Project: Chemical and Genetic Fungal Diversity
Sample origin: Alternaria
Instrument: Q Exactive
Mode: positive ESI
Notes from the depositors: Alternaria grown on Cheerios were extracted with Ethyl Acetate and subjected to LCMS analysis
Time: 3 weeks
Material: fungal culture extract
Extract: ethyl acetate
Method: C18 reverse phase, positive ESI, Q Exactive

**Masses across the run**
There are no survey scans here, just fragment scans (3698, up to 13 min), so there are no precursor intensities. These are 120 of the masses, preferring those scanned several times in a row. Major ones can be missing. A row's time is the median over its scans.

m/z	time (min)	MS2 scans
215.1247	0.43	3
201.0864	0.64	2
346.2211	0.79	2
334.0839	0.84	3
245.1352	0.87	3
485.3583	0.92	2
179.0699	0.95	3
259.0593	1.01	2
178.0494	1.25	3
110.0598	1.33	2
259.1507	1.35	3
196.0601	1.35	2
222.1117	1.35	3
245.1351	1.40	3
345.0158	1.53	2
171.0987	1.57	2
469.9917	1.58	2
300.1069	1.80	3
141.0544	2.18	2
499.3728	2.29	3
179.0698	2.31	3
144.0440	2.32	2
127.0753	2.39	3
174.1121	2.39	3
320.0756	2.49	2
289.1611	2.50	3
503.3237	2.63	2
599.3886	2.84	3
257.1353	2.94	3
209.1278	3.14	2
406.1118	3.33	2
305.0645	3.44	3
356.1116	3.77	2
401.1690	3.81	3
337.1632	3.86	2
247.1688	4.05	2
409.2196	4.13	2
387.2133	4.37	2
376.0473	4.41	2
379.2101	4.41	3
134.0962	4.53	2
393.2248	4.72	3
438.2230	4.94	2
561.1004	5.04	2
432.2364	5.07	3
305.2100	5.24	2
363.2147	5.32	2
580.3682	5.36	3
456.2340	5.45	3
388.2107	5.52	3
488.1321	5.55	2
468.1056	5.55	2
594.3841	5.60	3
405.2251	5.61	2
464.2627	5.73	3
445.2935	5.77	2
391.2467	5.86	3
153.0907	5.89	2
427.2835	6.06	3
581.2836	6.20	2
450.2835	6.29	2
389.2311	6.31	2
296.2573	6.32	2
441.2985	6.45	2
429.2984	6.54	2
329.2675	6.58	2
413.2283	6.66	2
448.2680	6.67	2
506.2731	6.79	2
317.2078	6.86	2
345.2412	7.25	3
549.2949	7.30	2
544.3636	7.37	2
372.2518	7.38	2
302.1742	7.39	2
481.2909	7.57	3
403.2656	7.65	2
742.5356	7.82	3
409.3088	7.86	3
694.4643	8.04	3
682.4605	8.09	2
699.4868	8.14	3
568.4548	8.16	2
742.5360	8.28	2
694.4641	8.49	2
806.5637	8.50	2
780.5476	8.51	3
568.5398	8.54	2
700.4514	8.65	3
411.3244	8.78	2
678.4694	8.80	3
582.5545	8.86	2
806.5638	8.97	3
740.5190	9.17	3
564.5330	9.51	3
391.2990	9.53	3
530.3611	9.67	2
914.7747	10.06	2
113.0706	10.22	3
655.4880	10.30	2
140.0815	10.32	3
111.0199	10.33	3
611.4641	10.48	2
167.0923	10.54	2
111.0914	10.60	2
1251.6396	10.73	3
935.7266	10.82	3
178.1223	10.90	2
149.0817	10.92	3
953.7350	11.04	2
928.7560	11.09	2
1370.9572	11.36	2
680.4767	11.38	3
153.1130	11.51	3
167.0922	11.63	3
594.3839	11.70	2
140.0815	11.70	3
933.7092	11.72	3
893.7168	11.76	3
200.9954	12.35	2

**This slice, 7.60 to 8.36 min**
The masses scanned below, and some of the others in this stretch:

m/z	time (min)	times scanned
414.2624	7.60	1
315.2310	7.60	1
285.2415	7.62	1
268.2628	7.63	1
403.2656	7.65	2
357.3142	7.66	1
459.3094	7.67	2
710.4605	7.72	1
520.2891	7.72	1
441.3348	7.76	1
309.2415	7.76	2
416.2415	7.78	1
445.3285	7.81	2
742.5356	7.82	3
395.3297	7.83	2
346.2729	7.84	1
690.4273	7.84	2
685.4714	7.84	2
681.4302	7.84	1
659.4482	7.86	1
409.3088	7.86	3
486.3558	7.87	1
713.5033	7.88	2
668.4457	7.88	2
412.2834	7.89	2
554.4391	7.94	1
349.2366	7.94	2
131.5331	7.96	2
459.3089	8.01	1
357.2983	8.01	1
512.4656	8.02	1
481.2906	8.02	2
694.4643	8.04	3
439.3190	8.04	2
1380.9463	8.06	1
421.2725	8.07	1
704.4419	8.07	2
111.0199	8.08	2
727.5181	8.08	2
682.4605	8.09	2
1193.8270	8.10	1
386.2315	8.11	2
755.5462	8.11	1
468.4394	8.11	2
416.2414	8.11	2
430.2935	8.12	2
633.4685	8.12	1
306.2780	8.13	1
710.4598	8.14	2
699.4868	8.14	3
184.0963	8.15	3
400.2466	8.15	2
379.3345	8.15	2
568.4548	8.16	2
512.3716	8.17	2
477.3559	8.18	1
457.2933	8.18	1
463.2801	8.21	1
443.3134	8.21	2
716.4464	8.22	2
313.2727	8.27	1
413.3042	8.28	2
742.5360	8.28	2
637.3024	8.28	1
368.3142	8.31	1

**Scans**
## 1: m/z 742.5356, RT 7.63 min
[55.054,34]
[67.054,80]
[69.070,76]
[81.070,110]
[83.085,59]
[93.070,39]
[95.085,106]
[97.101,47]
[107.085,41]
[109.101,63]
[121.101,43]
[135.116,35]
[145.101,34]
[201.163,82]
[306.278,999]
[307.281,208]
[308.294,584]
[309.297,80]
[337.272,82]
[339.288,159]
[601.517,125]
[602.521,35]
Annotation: [M+H]+ of C41H76NO8P; a weak lead is LNAPE 18:1/N-18:2, CCCCCC=CCC=CCCCCCCCC(=O)NCCOP(=O)(O)OCC(O)COC(=O)CCCCCCCC=CCCCCCCCC or something close to it. Likely class: Glycerophospholipids.
Peaks:
- 67.054 C5H7+
- 69.070 C5H9+
- 81.070 C6H9+
- 83.085 C6H11+
- 95.085 C7H11+
- 97.101 C7H13+
- 107.085 C8H11+
- 109.101 C8H13+
- 201.163 C15H21+
- 306.278 C20H36NO+
- 308.294 C20H38NO+
- 337.272 C21H37O3+
- 339.288 C21H39O3+
- 601.517 C39H69O4+

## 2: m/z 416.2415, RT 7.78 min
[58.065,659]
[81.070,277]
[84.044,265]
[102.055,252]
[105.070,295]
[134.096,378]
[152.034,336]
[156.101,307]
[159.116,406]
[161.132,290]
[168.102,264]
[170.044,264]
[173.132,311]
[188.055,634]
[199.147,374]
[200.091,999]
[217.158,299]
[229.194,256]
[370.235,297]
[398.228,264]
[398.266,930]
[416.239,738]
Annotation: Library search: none. Formula: undetermined. Mass differences fit CH2O2 to 370.235. By mass alone: 173.132 C13H17+, 170.044 C7H8NO4+, 168.102 C9H14NO2+, 161.132 C12H17+, 159.116 C12H15+, 156.101 C8H14NO2+, 134.096 C9H12N+, 105.070 C8H9+, 102.055 C4H8NO2+, 84.044 C4H6NO+, 81.070 C6H9+, 58.065 C3H8N+. Possible markers: 84.044 (glutamate or glutamine fragment).

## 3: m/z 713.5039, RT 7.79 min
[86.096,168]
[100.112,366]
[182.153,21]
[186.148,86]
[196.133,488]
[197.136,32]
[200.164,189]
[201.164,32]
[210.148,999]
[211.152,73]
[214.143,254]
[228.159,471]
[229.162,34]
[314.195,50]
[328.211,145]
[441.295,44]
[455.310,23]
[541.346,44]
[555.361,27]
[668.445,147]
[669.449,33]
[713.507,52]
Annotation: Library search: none. Candidate ion formulas, none certain: C37H69N4O9+ 0.76. If C37H69N4O9+: fragments: 668.445 C35H62N3O9+, 541.346 C28H49N2O8+, 441.295 C23H41N2O6+, 328.211 C17H30NO5+, 314.195 C16H28NO5+, 228.159 C12H22NO3+, 214.143 C11H20NO3+, 210.148 C12H20NO2+, 200.164 C11H22NO2+, 196.133 C11H18NO2+, 186.148 C10H20NO2+, 100.112 C6H14N+, 86.096 C5H12N+. Mass differences fit C2H7N to 668.445.

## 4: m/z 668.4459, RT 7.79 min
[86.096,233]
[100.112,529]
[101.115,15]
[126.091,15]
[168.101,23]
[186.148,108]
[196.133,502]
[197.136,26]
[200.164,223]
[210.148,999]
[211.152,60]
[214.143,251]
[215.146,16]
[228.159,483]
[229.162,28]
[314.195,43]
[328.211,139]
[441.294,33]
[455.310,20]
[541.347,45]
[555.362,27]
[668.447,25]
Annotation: [M+H]+ of C35H61N3O9; a weak lead is CCC(C)C1C(=O)OC(C(C)C)C(=O)N(C)C(CC(C)C)C(=O)OC(C(C)C)C(=O)N(C)C(C(C)C)C(=O)OC(C(C)C)C(=O)N1C or something close to it. Likely class: Peptidomimetics.
Peaks:
- 86.096 C5H12N+
- 100.112 C6H14N+
- 186.148 C10H20NO2+
- 196.133 C11H18NO2+
- 200.164 C11H22NO2+
- 210.148 C12H20NO2+
- 214.143 C11H20NO3+
- 228.159 C12H22NO3+
- 314.195 C16H28NO5+
- 328.211 C17H30NO5+
- 541.347 C28H49N2O8+
- 668.447 precursor

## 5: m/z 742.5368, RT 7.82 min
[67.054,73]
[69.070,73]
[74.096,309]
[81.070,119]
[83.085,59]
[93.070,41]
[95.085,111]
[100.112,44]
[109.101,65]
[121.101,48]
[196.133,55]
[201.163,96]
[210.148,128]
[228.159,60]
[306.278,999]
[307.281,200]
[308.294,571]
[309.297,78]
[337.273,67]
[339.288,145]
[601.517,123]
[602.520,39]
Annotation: [M+H]+ of C41H76NO8P; a weak lead is LNAPE 18:1/N-18:2, CCCCCC=CCC=CCCCCCCCC(=O)NCCOP(=O)(O)OCC(O)COC(=O)CCCCCCCC=CCCCCCCCC or something close to it. Likely class: Glycerophospholipids.
Peaks:
- 67.054 C5H7+
- 69.070 C5H9+
- 74.096 C4H12N+
- 81.070 C6H9+
- 83.085 C6H11+
- 93.070 C7H9+
- 95.085 C7H11+
- 100.112 C6H14N+
- 109.101 C8H13+
- 196.133 C11H18NO2+
- 201.163 C15H21+
- 210.148 C12H20NO2+
- 228.159 C12H22NO3+
- 306.278 C20H36NO+
- 308.294 C20H38NO+
- 337.273 C21H37O3+
- 339.288 C21H39O3+
- 601.517 C39H69O4+

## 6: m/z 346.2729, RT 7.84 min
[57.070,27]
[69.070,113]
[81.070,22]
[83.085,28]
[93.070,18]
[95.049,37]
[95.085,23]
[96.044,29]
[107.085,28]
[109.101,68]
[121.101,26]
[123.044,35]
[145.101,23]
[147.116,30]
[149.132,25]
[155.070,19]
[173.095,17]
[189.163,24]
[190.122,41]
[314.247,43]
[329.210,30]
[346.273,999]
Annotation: Likely formula C22H35NO2 ([M+H]+, ion C22H36NO2+).
Peaks:
- 57.070 C4H9+
- 69.070 C5H9+
- 81.070 C6H9+
- 83.085 C6H11+
- 93.070 C7H9+
- 95.049 C6H7O+
- 95.085 C7H11+
- 96.044 C5H6NO+
- 107.085 C8H11+
- 109.101 C8H13+
- 123.044 C7H7O2+
- 145.101 C11H13+
- 147.116 C11H15+
- 149.132 C11H17+
- 173.095 C12H13O+
- 189.163 C14H21+
- 190.122 C12H16NO+
- 314.247 C21H32NO+
- 346.273 precursor

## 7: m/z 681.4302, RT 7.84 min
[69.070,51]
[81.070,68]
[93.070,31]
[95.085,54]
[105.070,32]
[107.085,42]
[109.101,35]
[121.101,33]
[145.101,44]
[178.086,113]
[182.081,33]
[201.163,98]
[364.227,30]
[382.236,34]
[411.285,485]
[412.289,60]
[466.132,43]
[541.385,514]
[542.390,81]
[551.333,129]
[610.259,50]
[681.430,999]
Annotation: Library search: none. Candidate ion formulas, none certain: C36H61N2O10+ 0.36. By mass alone: 145.101 C11H13+, 109.101 C8H13+, 107.085 C8H11+, 105.070 C8H9+, 95.085 C7H11+, 93.070 C7H9+, 81.070 C6H9+, 69.070 C5H9+.

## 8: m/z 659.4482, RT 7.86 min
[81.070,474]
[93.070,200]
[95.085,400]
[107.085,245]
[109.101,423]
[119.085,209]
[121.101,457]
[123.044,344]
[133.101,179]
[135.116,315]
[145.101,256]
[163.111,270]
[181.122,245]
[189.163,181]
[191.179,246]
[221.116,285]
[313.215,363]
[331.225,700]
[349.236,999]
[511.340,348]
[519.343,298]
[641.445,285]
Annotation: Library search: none. Candidate ion formulas, none certain: C39H63O8+ 0.25. By mass alone: 163.111 C11H15O+, 145.101 C11H13+, 135.116 C10H15+, 133.101 C10H13+, 123.044 C7H7O2+, 119.085 C9H11+, 109.101 C8H13+, 107.085 C8H11+, 95.085 C7H11+, 93.070 C7H9+, 81.070 C6H9+.

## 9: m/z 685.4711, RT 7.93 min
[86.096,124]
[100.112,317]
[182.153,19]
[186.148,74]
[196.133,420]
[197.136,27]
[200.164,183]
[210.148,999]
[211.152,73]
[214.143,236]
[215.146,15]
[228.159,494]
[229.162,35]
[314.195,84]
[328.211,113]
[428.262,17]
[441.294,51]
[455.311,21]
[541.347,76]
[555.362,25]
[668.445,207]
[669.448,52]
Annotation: Comes out with scan 4, and together they fit one molecule, C35H61N3O9, as [M+H]+ there and [M+NH4]+ here. That would make the ion C35H65N4O9+.
Peaks:
- 86.096 C5H12N+
- 100.112 C6H14N+
- 186.148 C10H20NO2+
- 196.133 C11H18NO2+
- 200.164 C11H22NO2+
- 210.148 C12H20NO2+
- 214.143 C11H20NO3+
- 228.159 C12H22NO3+
- 314.195 C16H28NO5+
- 328.211 C17H30NO5+
- 441.294 C23H41N2O6+
- 541.347 C28H49N2O8+
- 668.445 C35H62N3O9+
Candidates for C35H61N3O9 [M+NH4]+, with the chance of each:
- Enniatin A1, CCC(C)C1C(=O)OC(C(C)C)C(=O)N(C)C(C(C)CC)C(=O)OC(C(C)C)C(=O)N(C)C(C(C)C)C(=O)OC(C(C)C)C(=O)N1C (0.10)
- CCC(C)C1C(=O)OC(C(C)C)C(=O)N(C)C(CC(C)C)C(=O)OC(C(C)C)C(=O)N(C)C(C(C)C)C(=O)OC(C(C)C)C(=O)N1C (0.03)
- other (0.87)

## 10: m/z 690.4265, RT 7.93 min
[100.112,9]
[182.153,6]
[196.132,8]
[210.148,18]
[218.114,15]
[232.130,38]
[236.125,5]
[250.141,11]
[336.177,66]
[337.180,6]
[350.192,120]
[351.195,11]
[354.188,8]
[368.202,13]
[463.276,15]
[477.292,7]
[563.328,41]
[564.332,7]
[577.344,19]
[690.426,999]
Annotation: Comes out with scan 4, and together they fit one molecule, C35H61N3O9, as [M+H]+ there and [M+Na]+ here. That would make the ion C35H61N3NaO9+.
Peaks:
- 100.112 C6H14N+
- 182.153 C11H20NO+
- 196.132 C11H18NO2+
- 210.148 C12H20NO2+
- 218.114 C11H17NNaO2+
- 232.130 C12H19NNaO2+
- 236.125 C11H19NNaO3+
- 250.141 C12H21NNaO3+
- 336.177 C16H27NNaO5+
- 354.188 C16H29NNaO6+
- 463.276 C23H40N2NaO6+
- 477.292 C24H42N2NaO6+
- 563.328 C28H48N2NaO8+
- 577.344 C29H50N2NaO8+
- 690.426 precursor

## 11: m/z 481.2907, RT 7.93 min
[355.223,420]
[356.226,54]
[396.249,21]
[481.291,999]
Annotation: Likely formula C28H42O5 ([M+Na]+, ion C28H42NaO5+). Likely class: Prenol lipids.
Peaks:
- 355.223 C21H32NaO3+
- 481.291 precursor

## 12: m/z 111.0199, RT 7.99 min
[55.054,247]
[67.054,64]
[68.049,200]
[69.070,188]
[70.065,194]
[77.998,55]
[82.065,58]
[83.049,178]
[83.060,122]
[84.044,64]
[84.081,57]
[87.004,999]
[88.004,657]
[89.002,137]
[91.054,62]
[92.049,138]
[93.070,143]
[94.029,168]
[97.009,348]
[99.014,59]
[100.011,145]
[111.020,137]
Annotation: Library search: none. Formula: undetermined.

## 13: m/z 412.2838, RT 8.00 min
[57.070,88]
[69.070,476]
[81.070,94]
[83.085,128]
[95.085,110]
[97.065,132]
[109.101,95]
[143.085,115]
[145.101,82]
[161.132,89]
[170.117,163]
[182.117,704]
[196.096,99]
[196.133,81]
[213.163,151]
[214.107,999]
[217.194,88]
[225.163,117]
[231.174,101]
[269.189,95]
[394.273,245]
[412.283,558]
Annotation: Composition C26H38NO3+; not identified further. Likely class: Prenol lipids.
Peaks:
- 57.070 C4H9+
- 69.070 C5H9+
- 81.070 C6H9+
- 83.085 C6H11+
- 95.085 C7H11+
- 97.065 C6H9O+
- 109.101 C8H13+
- 143.085 C11H11+
- 145.101 C11H13+
- 161.132 C12H17+
- 170.117 C9H16NO2+
- 182.117 C10H16NO2+
- 196.096 C10H14NO3+
- 196.133 C11H18NO2+
- 213.163 C16H21+
- 217.194 C16H25+
- 225.163 C17H21+
- 231.174 C16H23O+
- 269.189 C19H25O+
- 394.273 C26H36NO2+
- 412.283 precursor

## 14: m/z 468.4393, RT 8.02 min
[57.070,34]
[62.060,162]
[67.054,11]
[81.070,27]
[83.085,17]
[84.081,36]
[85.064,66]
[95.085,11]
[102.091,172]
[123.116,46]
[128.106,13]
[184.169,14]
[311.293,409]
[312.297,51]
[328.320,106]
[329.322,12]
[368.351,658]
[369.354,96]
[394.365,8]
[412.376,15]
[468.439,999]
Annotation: Likely CCCCCCCCCCCCCCCCCC(=O)OCCN1C(C)(C)CC(O)CC1(C)C or a close isomer (C29H57NO3, [M+H]+). Likely class: Fatty Acyls.
Peaks:
- 57.070 C4H9+
- 62.060 C2H8NO+
- 81.070 C6H9+
- 84.081 C5H10N+
- 85.064 C5H9O+
- 102.091 C5H12NO+
- 123.116 C9H15+
- 311.293 C20H39O2+
- 328.320 C20H42NO2+
- 368.351 C23H46NO2+
- 468.439 precursor

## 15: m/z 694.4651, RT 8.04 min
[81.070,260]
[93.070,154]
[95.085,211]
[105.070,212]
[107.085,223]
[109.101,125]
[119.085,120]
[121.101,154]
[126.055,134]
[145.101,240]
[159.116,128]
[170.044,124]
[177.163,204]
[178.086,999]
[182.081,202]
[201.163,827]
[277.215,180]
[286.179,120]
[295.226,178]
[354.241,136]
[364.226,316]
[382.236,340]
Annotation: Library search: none. Candidate ion formulas, none certain: C42H64NO7+ 0.68. The first would be C42H63NO7 as [M+H]+. If C42H64NO7+: fragment formulas: 382.236 C24H32NO3+, 364.226 C24H30NO2+, 354.241 C23H32NO2+, 295.226 C18H31O3+, 286.179 C18H24NO2+, 277.215 C18H29O2+, 201.163 C15H21+, 182.081 C9H12NO3+, 178.086 C10H12NO2+, 177.163 C13H21+, 170.044 C7H8NO4+, 159.116 C12H15+, 145.101 C11H13+, 126.055 C6H8NO2+, 119.085 C9H11+, 109.101 C8H13+, 107.085 C8H11+, 105.070 C8H9+, 95.085 C7H11+, 93.070 C7H9+, 81.070 C6H9+.

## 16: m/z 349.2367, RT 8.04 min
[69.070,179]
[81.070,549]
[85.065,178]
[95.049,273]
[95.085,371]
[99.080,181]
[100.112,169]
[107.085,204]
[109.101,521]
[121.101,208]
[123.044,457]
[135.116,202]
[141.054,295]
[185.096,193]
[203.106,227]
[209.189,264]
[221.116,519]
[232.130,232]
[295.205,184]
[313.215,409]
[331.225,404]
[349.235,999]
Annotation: Likely formula C21H32O4 ([M+H]+, ion C21H33O4+). Likely class: Prenol lipids.
Peaks:
- 69.070 C5H9+
- 81.070 C6H9+
- 85.065 C5H9O+
- 95.049 C6H7O+
- 95.085 C7H11+
- 99.080 C6H11O+
- 107.085 C8H11+
- 109.101 C8H13+
- 123.044 C7H7O2+
- 135.116 C10H15+
- 141.054 C7H9O3+
- 185.096 C13H13O+
- 203.106 C13H15O2+
- 209.189 C14H25O+
- 221.116 C13H17O3+
- 295.205 C21H27O+
- 313.215 C21H29O2+
- 331.225 C21H31O3+
- 349.235 precursor

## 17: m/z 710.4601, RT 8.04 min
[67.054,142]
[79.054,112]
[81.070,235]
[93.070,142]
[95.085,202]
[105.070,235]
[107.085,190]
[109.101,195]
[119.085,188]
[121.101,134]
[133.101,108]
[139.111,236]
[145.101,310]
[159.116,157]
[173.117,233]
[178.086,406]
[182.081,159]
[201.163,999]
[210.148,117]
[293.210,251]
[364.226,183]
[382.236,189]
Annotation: Best ion formula, uncertain: C42H64NO8+.
Peaks:
- 67.054 C5H7+
- 79.054 C6H7+
- 81.070 C6H9+
- 93.070 C7H9+
- 95.085 C7H11+
- 105.070 C8H9+
- 107.085 C8H11+
- 109.101 C8H13+
- 119.085 C9H11+
- 133.101 C10H13+
- 139.111 C9H15O+
- 145.101 C11H13+
- 159.116 C12H15+
- 173.117 C9H17O3+
- 178.086 C10H12NO2+
- 182.081 C9H12NO3+
- 201.163 C15H21+
- 210.148 C12H20NO2+
- 293.210 C18H29O3+
- 364.226 C24H30NO2+
- 382.236 C24H32NO3+

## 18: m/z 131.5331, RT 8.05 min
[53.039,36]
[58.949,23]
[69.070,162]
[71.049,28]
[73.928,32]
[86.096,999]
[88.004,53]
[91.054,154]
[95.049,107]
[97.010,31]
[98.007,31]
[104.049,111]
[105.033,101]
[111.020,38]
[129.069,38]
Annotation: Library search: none. Formula: undetermined.

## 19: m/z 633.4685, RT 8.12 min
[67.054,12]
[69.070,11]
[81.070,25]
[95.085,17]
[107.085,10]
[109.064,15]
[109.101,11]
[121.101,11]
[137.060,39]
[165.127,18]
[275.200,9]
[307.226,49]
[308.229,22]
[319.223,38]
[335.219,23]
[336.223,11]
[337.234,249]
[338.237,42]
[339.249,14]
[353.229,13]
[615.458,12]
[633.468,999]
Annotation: Best ion formula, uncertain: C36H66NaO7+.
Peaks:
- 67.054 C5H7+
- 69.070 C5H9+
- 81.070 C6H9+
- 95.085 C7H11+
- 109.064 C7H9O+
- 109.101 C8H13+
- 137.060 C8H9O2+
- 165.127 C11H17O+
- 307.226 C19H31O3+
- 319.223 C18H32NaO3+
- 335.219 C18H32NaO4+
- 337.234 C18H34NaO4+
- 339.249 C18H36NaO4+
- 353.229 C18H34NaO5+
- 615.458 C36H64NaO6+
- 633.468 precursor

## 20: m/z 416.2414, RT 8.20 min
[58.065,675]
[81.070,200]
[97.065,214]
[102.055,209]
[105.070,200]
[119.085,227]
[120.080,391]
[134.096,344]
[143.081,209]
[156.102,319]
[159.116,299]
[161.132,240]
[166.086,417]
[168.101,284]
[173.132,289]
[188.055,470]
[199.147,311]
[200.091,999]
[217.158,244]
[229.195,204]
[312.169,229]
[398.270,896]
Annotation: Likely formula C24H33NO5 ([M+H]+, ion C24H34NO5+).
Peaks:
- 58.065 C3H8N+
- 81.070 C6H9+
- 97.065 C6H9O+
- 102.055 C4H8NO2+
- 105.070 C8H9+
- 119.085 C9H11+
- 120.080 C8H10N+
- 134.096 C9H12N+
- 156.102 C8H14NO2+
- 159.116 C12H15+
- 161.132 C12H17+
- 166.086 C9H12NO2+
- 168.101 C9H14NO2+
- 173.132 C13H17+
- 188.055 C7H10NO5+
- 199.147 C15H19+
- 200.091 C9H14NO4+
- 217.158 C15H21O+
- 229.195 C17H25+

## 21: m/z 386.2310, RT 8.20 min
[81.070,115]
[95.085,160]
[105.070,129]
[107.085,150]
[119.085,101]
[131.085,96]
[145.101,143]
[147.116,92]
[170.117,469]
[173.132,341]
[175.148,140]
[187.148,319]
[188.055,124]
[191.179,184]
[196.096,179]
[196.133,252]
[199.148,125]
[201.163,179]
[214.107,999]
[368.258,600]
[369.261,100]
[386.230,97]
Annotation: Likely formula C23H31NO4 ([M+H]+, ion C23H32NO4+).
Peaks:
- 81.070 C6H9+
- 95.085 C7H11+
- 105.070 C8H9+
- 107.085 C8H11+
- 119.085 C9H11+
- 131.085 C10H11+
- 145.101 C11H13+
- 147.116 C11H15+
- 170.117 C9H16NO2+
- 173.132 C13H17+
- 175.148 C13H19+
- 187.148 C14H19+
- 191.179 C14H23+
- 196.096 C10H14NO3+
- 196.133 C11H18NO2+
- 199.148 C15H19+
- 201.163 C15H21+
- 214.107 C10H16NO4+
- 386.230 precursor

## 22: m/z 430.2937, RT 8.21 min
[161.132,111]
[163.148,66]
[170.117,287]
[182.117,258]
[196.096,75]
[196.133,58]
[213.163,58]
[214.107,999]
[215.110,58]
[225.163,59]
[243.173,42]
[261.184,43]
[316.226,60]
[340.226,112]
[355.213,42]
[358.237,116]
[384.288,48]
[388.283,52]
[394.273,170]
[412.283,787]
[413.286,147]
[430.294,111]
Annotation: [M+H]+ of C26H39NO4; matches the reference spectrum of CCC(C)c1c(O)c(C(=O)C2C3C(C)CC(C)CC3C=CC2C2(C)OC2C)c(O)n1C.
Peaks:
- 161.132 C12H17+
- 163.148 C12H19+
- 170.117 C9H16NO2+ (piece *c1c(O)c(C(C)CC)n(C)c1O)
- 182.117 C10H16NO2+
- 196.096 C10H14NO3+ (piece *C(=O)c1c(O)c(C(C)CC)n(C)c1O)
- 196.133 C11H18NO2+
- 213.163 C16H21+
- 214.107 C10H16NO4+
- 225.163 C17H21+
- 243.173 C17H23O+
- 261.184 C17H25O2+ (piece *C(=O)C1C2C(C)CC(C)CC2C=CC1C1(C)OC1C)
- 316.226 C20H30NO2+
- 340.226 C22H30NO2+
- 358.237 C22H32NO3+ (piece *C1C=CC2CC(C)CC(C)C2C1C(=O)c1c(O)c(C(C)CC)n(C)c1O)
- 384.288 C25H38NO2+
- 388.283 C24H38NO3+
- 394.273 C26H36NO2+
- 412.283 C26H38NO3+
- 430.294 precursor

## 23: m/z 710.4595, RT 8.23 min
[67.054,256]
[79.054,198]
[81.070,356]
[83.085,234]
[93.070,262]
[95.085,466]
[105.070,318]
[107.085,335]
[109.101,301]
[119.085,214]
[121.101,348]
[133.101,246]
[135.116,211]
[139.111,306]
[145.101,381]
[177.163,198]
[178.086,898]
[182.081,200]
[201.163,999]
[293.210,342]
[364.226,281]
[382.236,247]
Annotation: Best ion formula, uncertain: C42H64NO8+.
Peaks:
- 67.054 C5H7+
- 79.054 C6H7+
- 81.070 C6H9+
- 83.085 C6H11+
- 93.070 C7H9+
- 95.085 C7H11+
- 105.070 C8H9+
- 107.085 C8H11+
- 109.101 C8H13+
- 119.085 C9H11+
- 133.101 C10H13+
- 135.116 C10H15+
- 139.111 C9H15O+
- 145.101 C11H13+
- 177.163 C13H21+
- 178.086 C10H12NO2+
- 182.081 C9H12NO3+
- 201.163 C15H21+
- 293.210 C18H29O3+
- 364.226 C24H30NO2+
- 382.236 C24H32NO3+

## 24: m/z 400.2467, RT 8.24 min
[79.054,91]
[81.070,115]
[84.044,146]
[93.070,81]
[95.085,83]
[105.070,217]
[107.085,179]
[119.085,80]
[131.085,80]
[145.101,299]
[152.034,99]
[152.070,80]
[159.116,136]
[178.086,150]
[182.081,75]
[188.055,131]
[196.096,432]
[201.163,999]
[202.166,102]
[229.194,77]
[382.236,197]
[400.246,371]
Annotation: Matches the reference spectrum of Altersetin. Formula C24H33NO4, ion [M+H]+, structure CC=CC=CC1C=CC2CC(C)CCC2C1(C)C(O)=C1C(=O)C(C(C)O)N=C1O. The spectrum does not separate it from CC=CC=CC1C=CC2CC(C)CCC2C1(C)C(=O)c1c(O)[nH]c(C(C)O)c1O. (Organoheterocyclic compounds / Pyrrolines).
Peaks:
- 79.054 C6H7+
- 81.070 C6H9+
- 84.044 C4H6NO+
- 93.070 C7H9+
- 95.085 C7H11+
- 105.070 C8H9+
- 107.085 C8H11+
- 119.085 C9H11+
- 131.085 C10H11+
- 145.101 C11H13+
- 152.034 C7H6NO3+
- 152.070 C8H10NO2+
- 159.116 C12H15+
- 178.086 C10H12NO2+
- 182.081 C9H12NO3+
- 196.096 C10H14NO3+
- 201.163 C15H21+
- 382.236 C24H32NO3+
- 400.246 precursor

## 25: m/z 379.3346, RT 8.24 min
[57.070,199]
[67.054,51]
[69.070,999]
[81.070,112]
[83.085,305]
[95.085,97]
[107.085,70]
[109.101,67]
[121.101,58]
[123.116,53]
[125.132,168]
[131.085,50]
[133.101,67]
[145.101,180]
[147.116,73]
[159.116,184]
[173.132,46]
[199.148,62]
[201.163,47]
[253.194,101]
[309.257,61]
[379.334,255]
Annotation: Composition C28H43+; not identified further. Likely class: Steroids and steroid derivatives.
Peaks:
- 57.070 C4H9+
- 67.054 C5H7+
- 69.070 C5H9+
- 81.070 C6H9+
- 83.085 C6H11+
- 95.085 C7H11+
- 107.085 C8H11+
- 109.101 C8H13+
- 123.116 C9H15+
- 125.132 C9H17+
- 131.085 C10H11+
- 133.101 C10H13+
- 145.101 C11H13+
- 147.116 C11H15+
- 159.116 C12H15+
- 173.132 C13H17+
- 199.148 C15H19+
- 201.163 C15H21+
- 253.194 C19H25+
- 309.257 C23H33+
- 379.334 precursor
Candidates, with the chance of each:
- Ergosterol, CC(C)C(C)C=CC(C)C1CCC2C3=CC=C4CC(O)CCC4(C)C3CCC21C as [M+H-H2O]+ (0.26)
- CC(C)C(C)C=CC(C)C1CCC2C3C(O)C=C4CC(O)CCC4(C)C3CCC12C as [M+H-2H2O]+ (0.08)
- CC1=C(C=CC2=CCCC3(C)C2CCC3C(C)C=CC(C)C(C)C)CC(O)CC1 as [M+H-H2O]+ (0.04)
- ergosta-7,22-diene-3beta,6beta-diol, CC(C)C(C)C=CC(C)C1CCC2C3=CC(O)C4CC(O)CCC4(C)C3CCC21C as [M+H-2H2O]+ (0.03)
- other (0.59)

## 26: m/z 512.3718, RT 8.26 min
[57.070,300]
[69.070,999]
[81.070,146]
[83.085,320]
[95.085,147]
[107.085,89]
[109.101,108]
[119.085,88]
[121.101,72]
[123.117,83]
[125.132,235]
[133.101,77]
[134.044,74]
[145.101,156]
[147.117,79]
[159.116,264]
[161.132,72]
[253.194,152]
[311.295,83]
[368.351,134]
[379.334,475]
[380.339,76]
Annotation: Best ion formula, uncertain: C32H50NO4+.
Peaks:
- 57.070 C4H9+
- 69.070 C5H9+
- 81.070 C6H9+
- 83.085 C6H11+
- 95.085 C7H11+
- 107.085 C8H11+
- 109.101 C8H13+
- 119.085 C9H11+
- 123.117 C9H15+
- 125.132 C9H17+
- 133.101 C10H13+
- 134.044 C4H8NO4+
- 145.101 C11H13+
- 147.117 C11H15+
- 159.116 C12H15+
- 161.132 C12H17+
- 253.194 C19H25+
- 311.295 C20H39O2+
- 379.334 C28H43+

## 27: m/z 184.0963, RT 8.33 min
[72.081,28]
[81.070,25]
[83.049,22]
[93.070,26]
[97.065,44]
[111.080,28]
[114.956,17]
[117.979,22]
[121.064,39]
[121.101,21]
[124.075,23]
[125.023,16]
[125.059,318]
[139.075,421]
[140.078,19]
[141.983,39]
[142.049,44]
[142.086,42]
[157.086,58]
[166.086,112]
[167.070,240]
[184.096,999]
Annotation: Likely formula C9H13NO3 ([M+H]+, ion C9H14NO3+).
Peaks:
- 72.081 C4H10N+
- 81.070 C6H9+
- 83.049 C5H7O+
- 93.070 C7H9+
- 97.065 C6H9O+
- 111.080 C7H11O+
- 121.064 C8H9O+
- 124.075 C7H10NO+
- 125.059 C7H9O2+
- 139.075 C8H11O2+
- 142.049 C6H8NO3+
- 142.086 C7H12NO2+
- 157.086 C8H13O3+
- 166.086 C9H12NO2+
- 167.070 C9H11O3+
- 184.096 precursor
Candidates for C9H13NO3 [M+H]+, with the chance of each:
- 3-Aipta, CC(=O)C1=C(O)C(C(C)C)NC1=O (0.15)
- other (0.85)

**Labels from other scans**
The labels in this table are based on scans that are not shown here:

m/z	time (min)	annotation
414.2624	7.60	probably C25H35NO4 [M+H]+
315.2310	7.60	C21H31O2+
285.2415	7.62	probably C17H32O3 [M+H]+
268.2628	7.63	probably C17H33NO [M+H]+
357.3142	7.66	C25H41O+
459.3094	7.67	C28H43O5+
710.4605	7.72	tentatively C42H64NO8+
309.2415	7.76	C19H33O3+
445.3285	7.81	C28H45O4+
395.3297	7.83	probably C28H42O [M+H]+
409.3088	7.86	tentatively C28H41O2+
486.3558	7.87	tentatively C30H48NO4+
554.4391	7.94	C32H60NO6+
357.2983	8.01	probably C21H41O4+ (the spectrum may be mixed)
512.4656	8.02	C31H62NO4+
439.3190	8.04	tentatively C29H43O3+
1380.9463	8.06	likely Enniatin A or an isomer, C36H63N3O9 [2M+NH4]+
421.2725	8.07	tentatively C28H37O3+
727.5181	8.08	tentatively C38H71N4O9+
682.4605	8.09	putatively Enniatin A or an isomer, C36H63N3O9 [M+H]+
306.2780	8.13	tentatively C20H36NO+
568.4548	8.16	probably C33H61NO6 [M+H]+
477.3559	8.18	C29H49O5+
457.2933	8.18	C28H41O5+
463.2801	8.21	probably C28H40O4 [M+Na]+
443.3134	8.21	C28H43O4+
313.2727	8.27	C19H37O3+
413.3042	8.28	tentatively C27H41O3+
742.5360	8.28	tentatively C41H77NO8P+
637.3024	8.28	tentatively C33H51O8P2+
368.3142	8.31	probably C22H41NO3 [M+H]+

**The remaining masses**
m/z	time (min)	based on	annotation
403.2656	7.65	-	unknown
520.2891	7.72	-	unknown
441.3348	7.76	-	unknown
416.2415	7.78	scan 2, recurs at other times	unknown (perhaps background, or a peak's tail)
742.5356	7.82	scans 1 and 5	tentatively LNAPE 18:1/N-18:2 or an isomer, C41H76NO8P [M+H]+
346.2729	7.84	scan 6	probably C22H35NO2 [M+H]+
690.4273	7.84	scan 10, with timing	probably [M+Na]+ of the molecule that gives 668.4457 (C35H61N3O9)
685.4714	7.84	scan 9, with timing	probably [M+NH4]+ of the molecule that gives 668.4457 (C35H61N3O9)
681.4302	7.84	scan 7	unknown
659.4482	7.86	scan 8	unknown
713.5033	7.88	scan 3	unknown
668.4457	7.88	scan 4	tentatively CCC(C)C1C(=O)OC(C(C)C)C(=O)N(C)C(CC(C)C)C(=O)OC(C(C)C)C(=O)N(C)C(C(C)C)C(=O)OC(C(C)C)C(=O)N1C or an isomer, C35H61N3O9 [M+H]+
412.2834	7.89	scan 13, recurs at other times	C26H38NO3+ (perhaps background, or a peak's tail)
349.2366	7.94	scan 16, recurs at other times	probably C21H32O4 [M+H]+ (perhaps background, or a peak's tail)
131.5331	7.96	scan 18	unknown
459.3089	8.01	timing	probably [M+H]+ of the molecule that gives 481.2906 (C28H42O5)
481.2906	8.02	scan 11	probably C28H42O5 [M+Na]+
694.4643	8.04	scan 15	unknown
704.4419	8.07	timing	probably [M+Na]+ of the molecule that gives 682.4605 (putatively Enniatin A or an isomer)
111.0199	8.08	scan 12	unknown
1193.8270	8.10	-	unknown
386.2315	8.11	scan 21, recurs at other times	probably C23H31NO4 [M+H]+ (perhaps background, or a peak's tail)
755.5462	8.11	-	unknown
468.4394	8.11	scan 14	likely CCCCCCCCCCCCCCCCCC(=O)OCCN1C(C)(C)CC(O)CC1(C)C or an isomer, C29H57NO3 [M+H]+, usually a lab contaminant
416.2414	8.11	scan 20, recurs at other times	probably C24H33NO5 [M+H]+ (perhaps background, or a peak's tail)
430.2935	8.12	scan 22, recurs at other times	putatively CCC(C)c1c(O)c(C(=O)C2C3C(C)CC(C)CC3C=CC2C2(C)OC2C)c(O)n1C, C26H39NO4 [M+H]+ (perhaps background, or a peak's tail)
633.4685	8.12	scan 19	tentatively C36H66NaO7+
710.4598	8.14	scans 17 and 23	tentatively C42H64NO8+
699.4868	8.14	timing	probably [M+NH4]+ of the molecule that gives 682.4605 (putatively Enniatin A or an isomer)
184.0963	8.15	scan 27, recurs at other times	probably C9H13NO3 [M+H]+ (perhaps background, or a peak's tail)
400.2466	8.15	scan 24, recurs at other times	putatively Altersetin or an isomer, C24H33NO4 [M+H]+ (perhaps background, or a peak's tail)
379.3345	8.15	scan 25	C28H43+
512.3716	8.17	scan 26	tentatively C32H50NO4+
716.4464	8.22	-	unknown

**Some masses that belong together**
- At 7.88 min, 3 masses probably come from one molecule, tentatively CCC(C)C1C(=O)OC(C(C)C)C(=O)N(C)C(CC(C)C)C(=O)OC(C(C)C)C(=O)N(C)C(C(C)C)C(=O)OC(C(C)C)C(=O)N1C or an isomer (C35H61N3O9): 668.4457 [M+H]+, 690.4273 [M+Na]+ and 685.4714 [M+NH4]+.
- At 8.02 min, 2 masses probably come from one molecule, C28H42O5: 481.2906 [M+Na]+ and 459.3089 [M+H]+.
- At 8.09 min, 3 masses probably come from one molecule, putatively Enniatin A or an isomer (C36H63N3O9): 682.4605 [M+H]+, 704.4419 [M+Na]+ and 699.4868 [M+NH4]+.